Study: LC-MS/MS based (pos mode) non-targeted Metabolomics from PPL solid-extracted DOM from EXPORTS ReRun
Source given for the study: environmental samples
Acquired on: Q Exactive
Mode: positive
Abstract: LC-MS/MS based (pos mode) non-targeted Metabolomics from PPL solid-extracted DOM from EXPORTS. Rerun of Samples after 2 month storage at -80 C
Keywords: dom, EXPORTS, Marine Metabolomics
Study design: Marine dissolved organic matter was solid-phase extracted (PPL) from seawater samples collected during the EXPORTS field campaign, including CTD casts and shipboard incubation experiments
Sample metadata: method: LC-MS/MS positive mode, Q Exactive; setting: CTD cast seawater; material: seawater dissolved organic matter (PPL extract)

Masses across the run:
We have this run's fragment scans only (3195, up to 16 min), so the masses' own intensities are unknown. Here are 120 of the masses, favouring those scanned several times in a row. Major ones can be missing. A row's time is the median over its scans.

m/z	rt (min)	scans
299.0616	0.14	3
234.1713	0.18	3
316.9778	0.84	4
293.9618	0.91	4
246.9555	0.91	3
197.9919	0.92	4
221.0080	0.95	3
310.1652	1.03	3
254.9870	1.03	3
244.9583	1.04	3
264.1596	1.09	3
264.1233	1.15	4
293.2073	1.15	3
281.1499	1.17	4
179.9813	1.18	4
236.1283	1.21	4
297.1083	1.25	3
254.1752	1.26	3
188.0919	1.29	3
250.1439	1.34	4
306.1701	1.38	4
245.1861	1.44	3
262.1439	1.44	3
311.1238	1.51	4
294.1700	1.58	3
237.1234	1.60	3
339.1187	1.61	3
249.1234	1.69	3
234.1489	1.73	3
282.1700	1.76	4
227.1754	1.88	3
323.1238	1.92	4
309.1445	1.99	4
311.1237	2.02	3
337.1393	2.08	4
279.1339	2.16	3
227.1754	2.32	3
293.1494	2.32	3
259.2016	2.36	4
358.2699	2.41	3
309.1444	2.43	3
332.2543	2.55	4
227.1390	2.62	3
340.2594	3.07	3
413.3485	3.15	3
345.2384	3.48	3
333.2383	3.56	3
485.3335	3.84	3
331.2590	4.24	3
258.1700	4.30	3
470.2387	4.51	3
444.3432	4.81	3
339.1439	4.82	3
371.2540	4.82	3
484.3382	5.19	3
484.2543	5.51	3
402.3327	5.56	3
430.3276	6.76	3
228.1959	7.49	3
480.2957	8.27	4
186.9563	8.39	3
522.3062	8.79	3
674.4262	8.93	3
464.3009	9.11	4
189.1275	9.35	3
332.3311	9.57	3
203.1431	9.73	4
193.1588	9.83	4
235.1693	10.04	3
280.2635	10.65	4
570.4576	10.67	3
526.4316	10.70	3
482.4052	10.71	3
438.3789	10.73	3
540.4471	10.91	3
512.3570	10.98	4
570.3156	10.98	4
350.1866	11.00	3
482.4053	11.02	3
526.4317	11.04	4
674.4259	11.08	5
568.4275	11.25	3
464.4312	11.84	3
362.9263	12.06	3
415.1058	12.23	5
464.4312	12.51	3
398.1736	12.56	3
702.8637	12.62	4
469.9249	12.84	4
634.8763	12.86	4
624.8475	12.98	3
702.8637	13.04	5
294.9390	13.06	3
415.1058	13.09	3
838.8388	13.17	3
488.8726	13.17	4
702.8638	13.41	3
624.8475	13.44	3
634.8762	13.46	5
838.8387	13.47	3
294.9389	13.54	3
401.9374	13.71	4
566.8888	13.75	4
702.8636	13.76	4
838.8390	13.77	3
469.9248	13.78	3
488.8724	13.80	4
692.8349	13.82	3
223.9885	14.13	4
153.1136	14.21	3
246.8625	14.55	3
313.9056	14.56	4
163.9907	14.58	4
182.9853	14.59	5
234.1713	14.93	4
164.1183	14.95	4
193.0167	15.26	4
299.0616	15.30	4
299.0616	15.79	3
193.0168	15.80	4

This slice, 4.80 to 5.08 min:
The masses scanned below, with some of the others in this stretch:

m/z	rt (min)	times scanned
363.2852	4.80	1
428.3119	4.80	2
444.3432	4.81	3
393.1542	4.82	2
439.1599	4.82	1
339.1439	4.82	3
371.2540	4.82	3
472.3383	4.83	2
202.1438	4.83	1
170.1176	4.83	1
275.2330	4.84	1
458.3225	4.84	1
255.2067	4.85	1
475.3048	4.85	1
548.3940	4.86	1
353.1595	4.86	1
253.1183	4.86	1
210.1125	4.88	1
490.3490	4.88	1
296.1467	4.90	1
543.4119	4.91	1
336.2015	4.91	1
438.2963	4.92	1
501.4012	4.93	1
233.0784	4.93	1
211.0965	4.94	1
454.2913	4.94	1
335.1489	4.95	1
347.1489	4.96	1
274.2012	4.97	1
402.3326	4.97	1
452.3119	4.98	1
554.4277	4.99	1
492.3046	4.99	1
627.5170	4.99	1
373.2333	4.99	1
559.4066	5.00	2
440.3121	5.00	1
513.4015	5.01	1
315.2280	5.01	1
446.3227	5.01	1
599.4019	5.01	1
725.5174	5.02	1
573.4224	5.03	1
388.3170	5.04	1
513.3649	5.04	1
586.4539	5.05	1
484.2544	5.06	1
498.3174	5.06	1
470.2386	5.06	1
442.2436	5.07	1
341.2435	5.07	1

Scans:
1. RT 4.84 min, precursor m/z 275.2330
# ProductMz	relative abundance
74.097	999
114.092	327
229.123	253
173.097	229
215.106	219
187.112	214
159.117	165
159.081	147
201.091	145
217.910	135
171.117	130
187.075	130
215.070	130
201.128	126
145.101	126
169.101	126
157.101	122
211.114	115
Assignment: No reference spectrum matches. Formula: undetermined. By mass alone: 114.092 C6H12NO+, 74.097 C4H12N+.

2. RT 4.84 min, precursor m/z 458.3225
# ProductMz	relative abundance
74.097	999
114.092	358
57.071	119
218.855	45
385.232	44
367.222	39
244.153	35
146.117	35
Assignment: Ion C23H44N3O6+, likely [M+H]+ of C23H43N3O6; structure open. A better scan would help confirm this. Estimated probability 0.88.
Peak assignments: 57.071: C4H9+; 74.097: C4H12N+; 114.092: C6H12NO+

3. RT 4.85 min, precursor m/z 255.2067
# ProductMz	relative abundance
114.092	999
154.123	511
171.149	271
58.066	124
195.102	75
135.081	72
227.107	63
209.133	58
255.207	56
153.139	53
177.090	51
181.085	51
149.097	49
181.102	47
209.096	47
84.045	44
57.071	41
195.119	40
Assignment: Composition C14H27N2O2+; not identified further. Estimated probability 1.00. Class: Fatty Acyls.
Peak assignments: 57.071: C4H9+; 58.066: C3H8N+; 84.045: C4H6NO+; 114.092: C6H12NO+; 135.081: C9H11O+; 153.139: C9H17N2+; 154.123: C9H16NO+; 171.149: C9H19N2O+; 255.207: C14H27N2O2+ (precursor)

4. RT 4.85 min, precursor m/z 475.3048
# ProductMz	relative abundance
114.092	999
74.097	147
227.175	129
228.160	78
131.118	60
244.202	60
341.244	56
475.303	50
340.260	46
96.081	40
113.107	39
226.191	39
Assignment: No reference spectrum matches. Formula: undetermined. By mass alone: 131.118 C6H15N2O+, 114.092 C6H12NO+, 74.097 C4H12N+.

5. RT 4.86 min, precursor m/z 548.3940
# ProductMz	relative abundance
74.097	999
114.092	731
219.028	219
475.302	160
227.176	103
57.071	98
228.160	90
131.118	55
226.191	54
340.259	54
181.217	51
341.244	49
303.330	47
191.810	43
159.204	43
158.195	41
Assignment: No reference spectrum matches. Formula: undetermined. By mass alone: 131.118 C6H15N2O+, 114.092 C6H12NO+, 74.097 C4H12N+.

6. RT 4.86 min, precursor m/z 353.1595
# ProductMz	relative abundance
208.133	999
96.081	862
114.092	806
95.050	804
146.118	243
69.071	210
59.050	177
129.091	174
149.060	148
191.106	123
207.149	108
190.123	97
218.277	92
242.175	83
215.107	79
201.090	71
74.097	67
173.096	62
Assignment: Ion formula probably C18H25O7+. A better scan would help confirm this. Much of the strong signal is not assigned to this ion.

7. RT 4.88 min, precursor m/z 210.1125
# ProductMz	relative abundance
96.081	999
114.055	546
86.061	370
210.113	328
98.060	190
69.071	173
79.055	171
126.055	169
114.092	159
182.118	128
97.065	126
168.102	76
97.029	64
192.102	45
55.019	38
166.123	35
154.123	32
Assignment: Composition C11H16NO3+; not identified further. Estimated probability 1.00.
Peak assignments: 69.071: C5H9+; 79.055: C6H7+; 86.061: C4H8NO+; 96.081: C6H10N+; 97.029: C5H5O2+; 97.065: C6H9O+; 98.060: C5H8NO+; 114.055: C5H8NO2+; 114.092: C6H12NO+; 126.055: C6H8NO2+; 168.102: C9H14NO2+; 182.118: C10H16NO2+; 192.102: C11H14NO2+; 210.113: C11H16NO3+ (precursor)

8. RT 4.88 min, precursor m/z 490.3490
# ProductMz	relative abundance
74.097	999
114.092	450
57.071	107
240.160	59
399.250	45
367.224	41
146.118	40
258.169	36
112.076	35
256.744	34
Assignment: Composition C24H48N3O7+; not identified further. This ion alone may not settle the call. Estimated probability 0.93.
Peak assignments: 57.071: C4H9+; 74.097: C4H12N+; 114.092: C6H12NO+; 146.118: C7H16NO2+; 240.160: C13H22NO3+

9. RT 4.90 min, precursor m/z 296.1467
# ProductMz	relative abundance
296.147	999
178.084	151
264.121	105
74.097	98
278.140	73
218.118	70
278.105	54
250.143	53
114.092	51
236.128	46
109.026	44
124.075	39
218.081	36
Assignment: Ion formula probably C13H23NNaO5+. This ion alone may not settle the call. Estimated probability 0.90.
Peak assignments: 74.097: C4H12N+; 109.026: C4H6NaO2+; 114.092: C6H12NO+; 178.084: C8H13NNaO2+; 218.118: C13H16NO2+; 236.128: C13H18NO3+; 250.143: C12H21NNaO3+; 264.121: C12H19NNaO4+; 296.147: C13H23NNaO5+ (precursor)

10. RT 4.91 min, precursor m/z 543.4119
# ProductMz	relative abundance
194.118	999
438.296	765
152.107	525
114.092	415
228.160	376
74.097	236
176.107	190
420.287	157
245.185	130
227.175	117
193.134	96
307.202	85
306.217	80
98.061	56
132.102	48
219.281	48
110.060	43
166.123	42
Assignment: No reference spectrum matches. Formula: undetermined. By mass alone: 114.092 C6H12NO+, 98.061 C5H8NO+, 74.097 C4H12N+.

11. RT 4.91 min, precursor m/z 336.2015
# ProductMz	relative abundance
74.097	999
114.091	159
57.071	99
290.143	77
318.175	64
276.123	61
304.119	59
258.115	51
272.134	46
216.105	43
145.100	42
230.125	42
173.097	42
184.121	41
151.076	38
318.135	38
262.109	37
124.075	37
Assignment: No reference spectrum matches. Formula candidates: C15H30NO7+ 0.33. By mass alone: 114.091 C6H12NO+, 74.097 C4H12N+.

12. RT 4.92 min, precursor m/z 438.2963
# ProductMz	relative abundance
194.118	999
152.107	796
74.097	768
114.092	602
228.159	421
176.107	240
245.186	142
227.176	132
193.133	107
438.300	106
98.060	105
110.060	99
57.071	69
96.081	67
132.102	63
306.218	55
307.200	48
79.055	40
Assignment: Composition C23H40N3O5+; not identified further. Estimated probability 0.97.
Peak assignments: 57.071: C4H9+; 74.097: C4H12N+; 96.081: C6H10N+; 98.060: C5H8NO+; 110.060: C6H8NO+; 114.092: C6H12NO+; 132.102: C6H14NO2+; 152.107: C9H14NO+; 176.107: C11H14NO+; 193.133: C11H17N2O+; 194.118: C11H16NO2+; 227.176: C12H23N2O2+; 228.159: C12H22NO3+; 245.186: C12H25N2O3+; 306.218: C17H28N3O2+; 438.300: C23H40N3O5+ (precursor)

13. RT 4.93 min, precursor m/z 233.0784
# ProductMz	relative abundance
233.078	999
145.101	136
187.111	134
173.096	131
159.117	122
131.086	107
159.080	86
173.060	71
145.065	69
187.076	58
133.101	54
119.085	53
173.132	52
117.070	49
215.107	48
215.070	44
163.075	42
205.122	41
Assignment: Ion C11H14NaO4+, likely [M+Na]+ of C11H14O4; structure open. Estimated probability 0.80.
Peak assignments: 117.070: C9H9+; 119.085: C9H11+; 131.086: C10H11+; 145.065: C10H9O+; 159.080: C11H11O+; 163.075: C10H11O2+; 173.060: C11H9O2+; 233.078: C11H14NaO4+ (precursor)

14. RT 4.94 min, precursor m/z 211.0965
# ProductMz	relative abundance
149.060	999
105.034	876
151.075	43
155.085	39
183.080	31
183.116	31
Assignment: Appears at about the same time as scan 13, and the two masses fit one molecule, C11H14O4, as [M+Na]+ there and [M+H]+ here. [M+H]+ of C11H14O4; best candidate, uncertain: 2-(2-Hydroxyethoxy)ethyl benzoate, O=C(OCCOCCO)c1ccccc1. Estimated probability 0.54. Class: Benzene and substituted derivatives.
Peak assignments: 105.034: C7H5O+; 149.060: C9H9O2+; 151.075: C9H11O2+
Candidates for C11H14O4 [M+H]+, with the chance of each: 2-(2-Hydroxyethoxy)ethyl benzoate, O=C(OCCOCCO)c1ccccc1 54%; other 46%

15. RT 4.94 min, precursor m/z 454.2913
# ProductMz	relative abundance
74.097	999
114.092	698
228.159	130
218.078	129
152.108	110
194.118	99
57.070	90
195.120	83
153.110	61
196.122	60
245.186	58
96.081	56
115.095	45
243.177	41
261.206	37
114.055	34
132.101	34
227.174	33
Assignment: Ion formula probably C23H40N3O6+. A better scan would help confirm this. Estimated probability 0.76.
Peak assignments: 57.070: C4H9+; 74.097: C4H12N+; 96.081: C6H10N+; 114.092: C6H12NO+; 152.108: C9H14NO+; 194.118: C11H16NO2+; 218.078: C7H12N3O5+; 228.159: C12H22NO3+; 245.186: C12H25N2O3+

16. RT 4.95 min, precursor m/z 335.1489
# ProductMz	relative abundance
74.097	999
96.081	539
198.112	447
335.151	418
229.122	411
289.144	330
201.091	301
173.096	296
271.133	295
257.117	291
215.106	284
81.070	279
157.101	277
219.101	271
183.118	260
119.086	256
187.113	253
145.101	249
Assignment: Ion C18H23O6+, likely [M+H]+ of C18H22O6; structure open. Estimated probability 0.85.
Peak assignments: 81.070: C6H9+; 119.086: C9H11+; 145.101: C11H13+; 157.101: C12H13+; 173.096: C12H13O+; 183.118: C14H15+; 187.113: C13H15O+; 201.091: C13H13O2+; 229.122: C15H17O2+; 271.133: C17H19O3+; 289.144: C17H21O4+; 335.151: C18H23O6+ (precursor)

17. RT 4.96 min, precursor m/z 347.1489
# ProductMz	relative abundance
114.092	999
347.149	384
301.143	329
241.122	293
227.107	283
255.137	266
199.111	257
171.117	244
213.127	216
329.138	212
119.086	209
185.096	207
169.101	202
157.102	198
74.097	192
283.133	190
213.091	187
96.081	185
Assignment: Ion C19H23O6+, likely [M+H]+ of C19H22O6; structure open. Estimated probability 0.85.
Peak assignments: 119.086: C9H11+; 157.102: C12H13+; 169.101: C13H13+; 171.117: C13H15+; 185.096: C13H13O+; 213.091: C14H13O2+; 213.127: C15H17O+; 227.107: C15H15O2+; 347.149: C19H23O6+ (precursor)

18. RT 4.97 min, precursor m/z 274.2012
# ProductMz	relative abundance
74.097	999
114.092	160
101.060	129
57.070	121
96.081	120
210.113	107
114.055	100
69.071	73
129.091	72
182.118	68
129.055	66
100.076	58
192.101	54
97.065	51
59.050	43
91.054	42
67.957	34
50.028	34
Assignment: Ion C14H28NO4+, likely [M+H]+ of C14H27NO4; structure open. Estimated probability 0.81.
Peak assignments: 57.070: C4H9+; 59.050: C3H7O+; 69.071: C5H9+; 74.097: C4H12N+; 91.054: C7H7+; 96.081: C6H10N+; 97.065: C6H9O+; 100.076: C5H10NO+; 101.060: C5H9O2+; 114.055: C5H8NO2+; 114.092: C6H12NO+; 129.055: C6H9O3+; 129.091: C7H13O2+

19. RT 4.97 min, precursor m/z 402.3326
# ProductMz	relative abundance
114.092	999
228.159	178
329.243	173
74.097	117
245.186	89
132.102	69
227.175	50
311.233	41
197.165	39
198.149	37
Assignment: Ion formula probably C21H44N3O4+. Estimated probability 0.60.
Peak assignments: 74.097: C4H12N+; 114.092: C6H12NO+; 132.102: C6H14NO2+; 227.175: C12H23N2O2+; 228.159: C12H22NO3+; 245.186: C12H25N2O3+

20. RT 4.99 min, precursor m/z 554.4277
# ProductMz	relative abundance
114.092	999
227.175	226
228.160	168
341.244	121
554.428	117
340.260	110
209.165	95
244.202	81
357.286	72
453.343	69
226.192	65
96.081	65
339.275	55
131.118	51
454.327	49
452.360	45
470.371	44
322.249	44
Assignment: Ion C29H56N5O5+, likely [M+H]+ of C29H55N5O5; structure open. Estimated probability 0.98.
Peak assignments: 96.081: C6H10N+; 114.092: C6H12NO+; 131.118: C6H15N2O+; 209.165: C12H21N2O+; 226.192: C12H24N3O+; 227.175: C12H23N2O2+; 228.160: C12H22NO3+; 244.202: C12H26N3O2+; 322.249: C18H32N3O2+; 339.275: C18H35N4O2+; 340.260: C18H34N3O3+; 341.244: C18H33N2O4+; 357.286: C18H37N4O3+; 452.360: C24H46N5O3+; 470.371: C24H48N5O4+; 554.428: C29H56N5O5+ (precursor)

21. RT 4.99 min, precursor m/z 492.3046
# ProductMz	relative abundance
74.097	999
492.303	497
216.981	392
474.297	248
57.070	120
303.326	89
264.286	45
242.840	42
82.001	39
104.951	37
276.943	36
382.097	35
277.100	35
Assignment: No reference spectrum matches. Formula: undetermined. By mass alone: 74.097 C4H12N+, 57.070 C4H9+.

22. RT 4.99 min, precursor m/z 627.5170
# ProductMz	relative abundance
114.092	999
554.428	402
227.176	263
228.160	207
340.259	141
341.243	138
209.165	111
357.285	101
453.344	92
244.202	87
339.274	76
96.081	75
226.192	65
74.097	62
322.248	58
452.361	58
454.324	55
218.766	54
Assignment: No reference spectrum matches. Formula: undetermined. By mass alone: 114.092 C6H12NO+, 96.081 C6H10N+, 74.097 C4H12N+.

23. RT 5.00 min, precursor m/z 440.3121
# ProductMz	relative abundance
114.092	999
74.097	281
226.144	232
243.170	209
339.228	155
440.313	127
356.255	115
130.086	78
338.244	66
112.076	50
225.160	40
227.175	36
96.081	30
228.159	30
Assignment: Composition C23H42N3O5+; not identified further. Estimated probability 0.97.
Peak assignments: 74.097: C4H12N+; 112.076: C6H10NO+; 114.092: C6H12NO+; 130.086: C6H12NO2+; 225.160: C12H21N2O2+; 226.144: C12H20NO3+; 243.170: C12H23N2O3+; 339.228: C18H31N2O4+; 356.255: C18H34N3O4+; 440.313: C23H42N3O5+ (precursor)

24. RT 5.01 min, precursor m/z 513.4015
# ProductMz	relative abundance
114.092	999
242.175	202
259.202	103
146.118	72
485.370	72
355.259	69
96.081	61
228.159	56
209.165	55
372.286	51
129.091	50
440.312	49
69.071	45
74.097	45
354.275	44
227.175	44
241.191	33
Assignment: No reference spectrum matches. Formula candidates: C27H53N4O5+ 0.09. By mass alone: 146.118 C7H16NO2+, 114.092 C6H12NO+, 96.081 C6H10N+.

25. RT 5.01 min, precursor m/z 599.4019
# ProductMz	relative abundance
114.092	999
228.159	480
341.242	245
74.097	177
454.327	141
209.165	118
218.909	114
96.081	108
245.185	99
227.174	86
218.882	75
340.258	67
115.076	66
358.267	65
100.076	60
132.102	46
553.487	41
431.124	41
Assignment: Ion C30H55N4O8+, likely [M+H]+ of C30H54N4O8; structure open. Estimated probability 0.93. Class: Fatty Acyls.
Peak assignments: 74.097: C4H12N+; 96.081: C6H10N+; 100.076: C5H10NO+; 114.092: C6H12NO+; 115.076: C6H11O2+; 132.102: C6H14NO2+; 209.165: C12H21N2O+; 228.159: C12H22NO3+
Candidates for C30H54N4O8 [M+H]+, with the chance of each: O=C(O)CCCCCNC(=O)CCCCCNC(=O)CCCCCNC(=O)CCCCCNC(=O)CCCCC(=O)O 52%; other 48%

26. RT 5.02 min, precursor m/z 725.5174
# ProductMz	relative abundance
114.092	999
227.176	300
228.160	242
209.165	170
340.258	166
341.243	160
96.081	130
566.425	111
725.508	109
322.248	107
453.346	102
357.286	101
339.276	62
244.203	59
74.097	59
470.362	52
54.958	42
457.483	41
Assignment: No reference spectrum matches. Formula: undetermined. By mass alone: 114.092 C6H12NO+, 96.081 C6H10N+, 74.097 C4H12N+.

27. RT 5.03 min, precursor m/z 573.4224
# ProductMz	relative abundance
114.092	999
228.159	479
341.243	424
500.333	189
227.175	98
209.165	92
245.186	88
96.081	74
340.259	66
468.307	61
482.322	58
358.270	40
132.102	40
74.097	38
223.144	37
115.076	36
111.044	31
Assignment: Ion C29H57N4O7+, likely [M+NH4]+ of C29H53N3O7; structure open. A better scan would help confirm this. Estimated probability 0.75.
Peak assignments: 96.081: C6H10N+; 114.092: C6H12NO+; 209.165: C12H21N2O+; 227.175: C12H23N2O2+; 228.159: C12H22NO3+; 245.186: C12H25N2O3+; 358.270: C18H36N3O4+; 500.333: C25H46N3O7+
Candidates for C29H53N3O7 [M+NH4]+, with the chance of each: COC(=O)CCCCCNC(=O)CCCCCNC(=O)CCCCCNC(=O)CCCCC(=O)OC(C)(C)C (in silico) 11%; other 89%

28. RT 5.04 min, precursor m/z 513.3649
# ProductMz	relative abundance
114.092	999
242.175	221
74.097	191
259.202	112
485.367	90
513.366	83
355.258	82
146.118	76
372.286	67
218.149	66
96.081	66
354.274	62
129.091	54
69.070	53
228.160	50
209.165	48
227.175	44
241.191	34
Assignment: Ion C26H49N4O6+, likely [M+H]+ of C26H48N4O6; structure open. Estimated probability 0.87.
Peak assignments: 69.070: C5H9+; 74.097: C4H12N+; 96.081: C6H10N+; 114.092: C6H12NO+; 129.091: C7H13O2+; 146.118: C7H16NO2+; 209.165: C12H21N2O+; 228.160: C12H22NO3+; 259.202: C13H27N2O3+; 513.366: C26H49N4O6+ (precursor)
Candidates for C26H48N4O6 [M+H]+, with the chance of each: CC(=O)NCCCCCC(=O)NCCCCCC(=O)NCCCCCC(=O)NCCCCCC(=O)O 16%; COC(=O)CCCCCNC(=O)CCCCCNC(=O)CCCCCNC(=O)CCCCCNC=O (in silico) 14%; other 70%

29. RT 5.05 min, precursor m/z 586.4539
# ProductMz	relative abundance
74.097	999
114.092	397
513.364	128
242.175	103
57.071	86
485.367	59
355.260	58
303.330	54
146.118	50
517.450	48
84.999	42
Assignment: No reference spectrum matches. Formula: undetermined. By mass alone: 146.118 C7H16NO2+, 114.092 C6H12NO+, 74.097 C4H12N+.

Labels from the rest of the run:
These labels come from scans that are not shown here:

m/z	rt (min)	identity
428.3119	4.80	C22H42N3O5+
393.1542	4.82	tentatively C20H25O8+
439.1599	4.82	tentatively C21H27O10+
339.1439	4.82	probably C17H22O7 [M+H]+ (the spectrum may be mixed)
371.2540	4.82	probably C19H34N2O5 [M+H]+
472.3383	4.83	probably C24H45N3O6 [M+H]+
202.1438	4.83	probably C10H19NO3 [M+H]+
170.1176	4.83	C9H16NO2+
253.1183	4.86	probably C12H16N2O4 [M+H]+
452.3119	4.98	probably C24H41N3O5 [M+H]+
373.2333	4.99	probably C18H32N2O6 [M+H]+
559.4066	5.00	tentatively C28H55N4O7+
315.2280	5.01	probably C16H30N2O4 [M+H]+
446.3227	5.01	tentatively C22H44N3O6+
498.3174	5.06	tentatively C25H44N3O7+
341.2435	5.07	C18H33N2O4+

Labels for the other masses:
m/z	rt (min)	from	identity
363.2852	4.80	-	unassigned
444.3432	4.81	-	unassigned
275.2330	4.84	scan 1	unassigned
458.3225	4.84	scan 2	probably C23H43N3O6 [M+H]+
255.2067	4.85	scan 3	C14H27N2O2+
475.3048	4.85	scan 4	unassigned
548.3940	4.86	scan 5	unassigned
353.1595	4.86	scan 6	tentatively C18H25O7+ (the spectrum may be mixed)
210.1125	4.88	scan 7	C11H16NO3+
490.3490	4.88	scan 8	probably C24H48N3O7+
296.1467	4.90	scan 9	tentatively C13H23NNaO5+
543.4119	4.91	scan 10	unassigned
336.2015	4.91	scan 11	unassigned
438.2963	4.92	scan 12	C23H40N3O5+
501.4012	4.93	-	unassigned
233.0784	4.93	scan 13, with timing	probably [M+Na]+ of the molecule that gives 211.0965 (tentatively 2-(2-Hydroxyethoxy)ethyl benzoate), usually a lab contaminant
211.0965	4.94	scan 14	tentatively 2-(2-Hydroxyethoxy)ethyl benzoate, C11H14O4 [M+H]+, usually a lab contaminant
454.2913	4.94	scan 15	tentatively C23H40N3O6+
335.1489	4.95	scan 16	probably C18H22O6 [M+H]+
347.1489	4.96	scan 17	probably C19H22O6 [M+H]+
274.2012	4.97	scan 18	probably C14H27NO4 [M+H]+
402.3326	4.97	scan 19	tentatively C21H44N3O4+
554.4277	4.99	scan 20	probably C29H55N5O5 [M+H]+
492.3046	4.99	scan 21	unassigned
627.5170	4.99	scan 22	unassigned
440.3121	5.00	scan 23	C23H42N3O5+
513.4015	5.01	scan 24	unassigned
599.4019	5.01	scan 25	probably C30H54N4O8 [M+H]+
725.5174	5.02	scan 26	unassigned
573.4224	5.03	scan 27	probably C29H53N3O7 [M+NH4]+
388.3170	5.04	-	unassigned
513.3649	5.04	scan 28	probably C26H48N4O6 [M+H]+
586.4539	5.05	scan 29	unassigned
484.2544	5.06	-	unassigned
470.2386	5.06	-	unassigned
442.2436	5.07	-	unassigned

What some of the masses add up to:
- At 4.94 min, 2 masses probably come from one molecule, tentatively 2-(2-Hydroxyethoxy)ethyl benzoate (C11H14O4), usually a lab contaminant: 211.0965 [M+H]+ and 233.0784 [M+Na]+.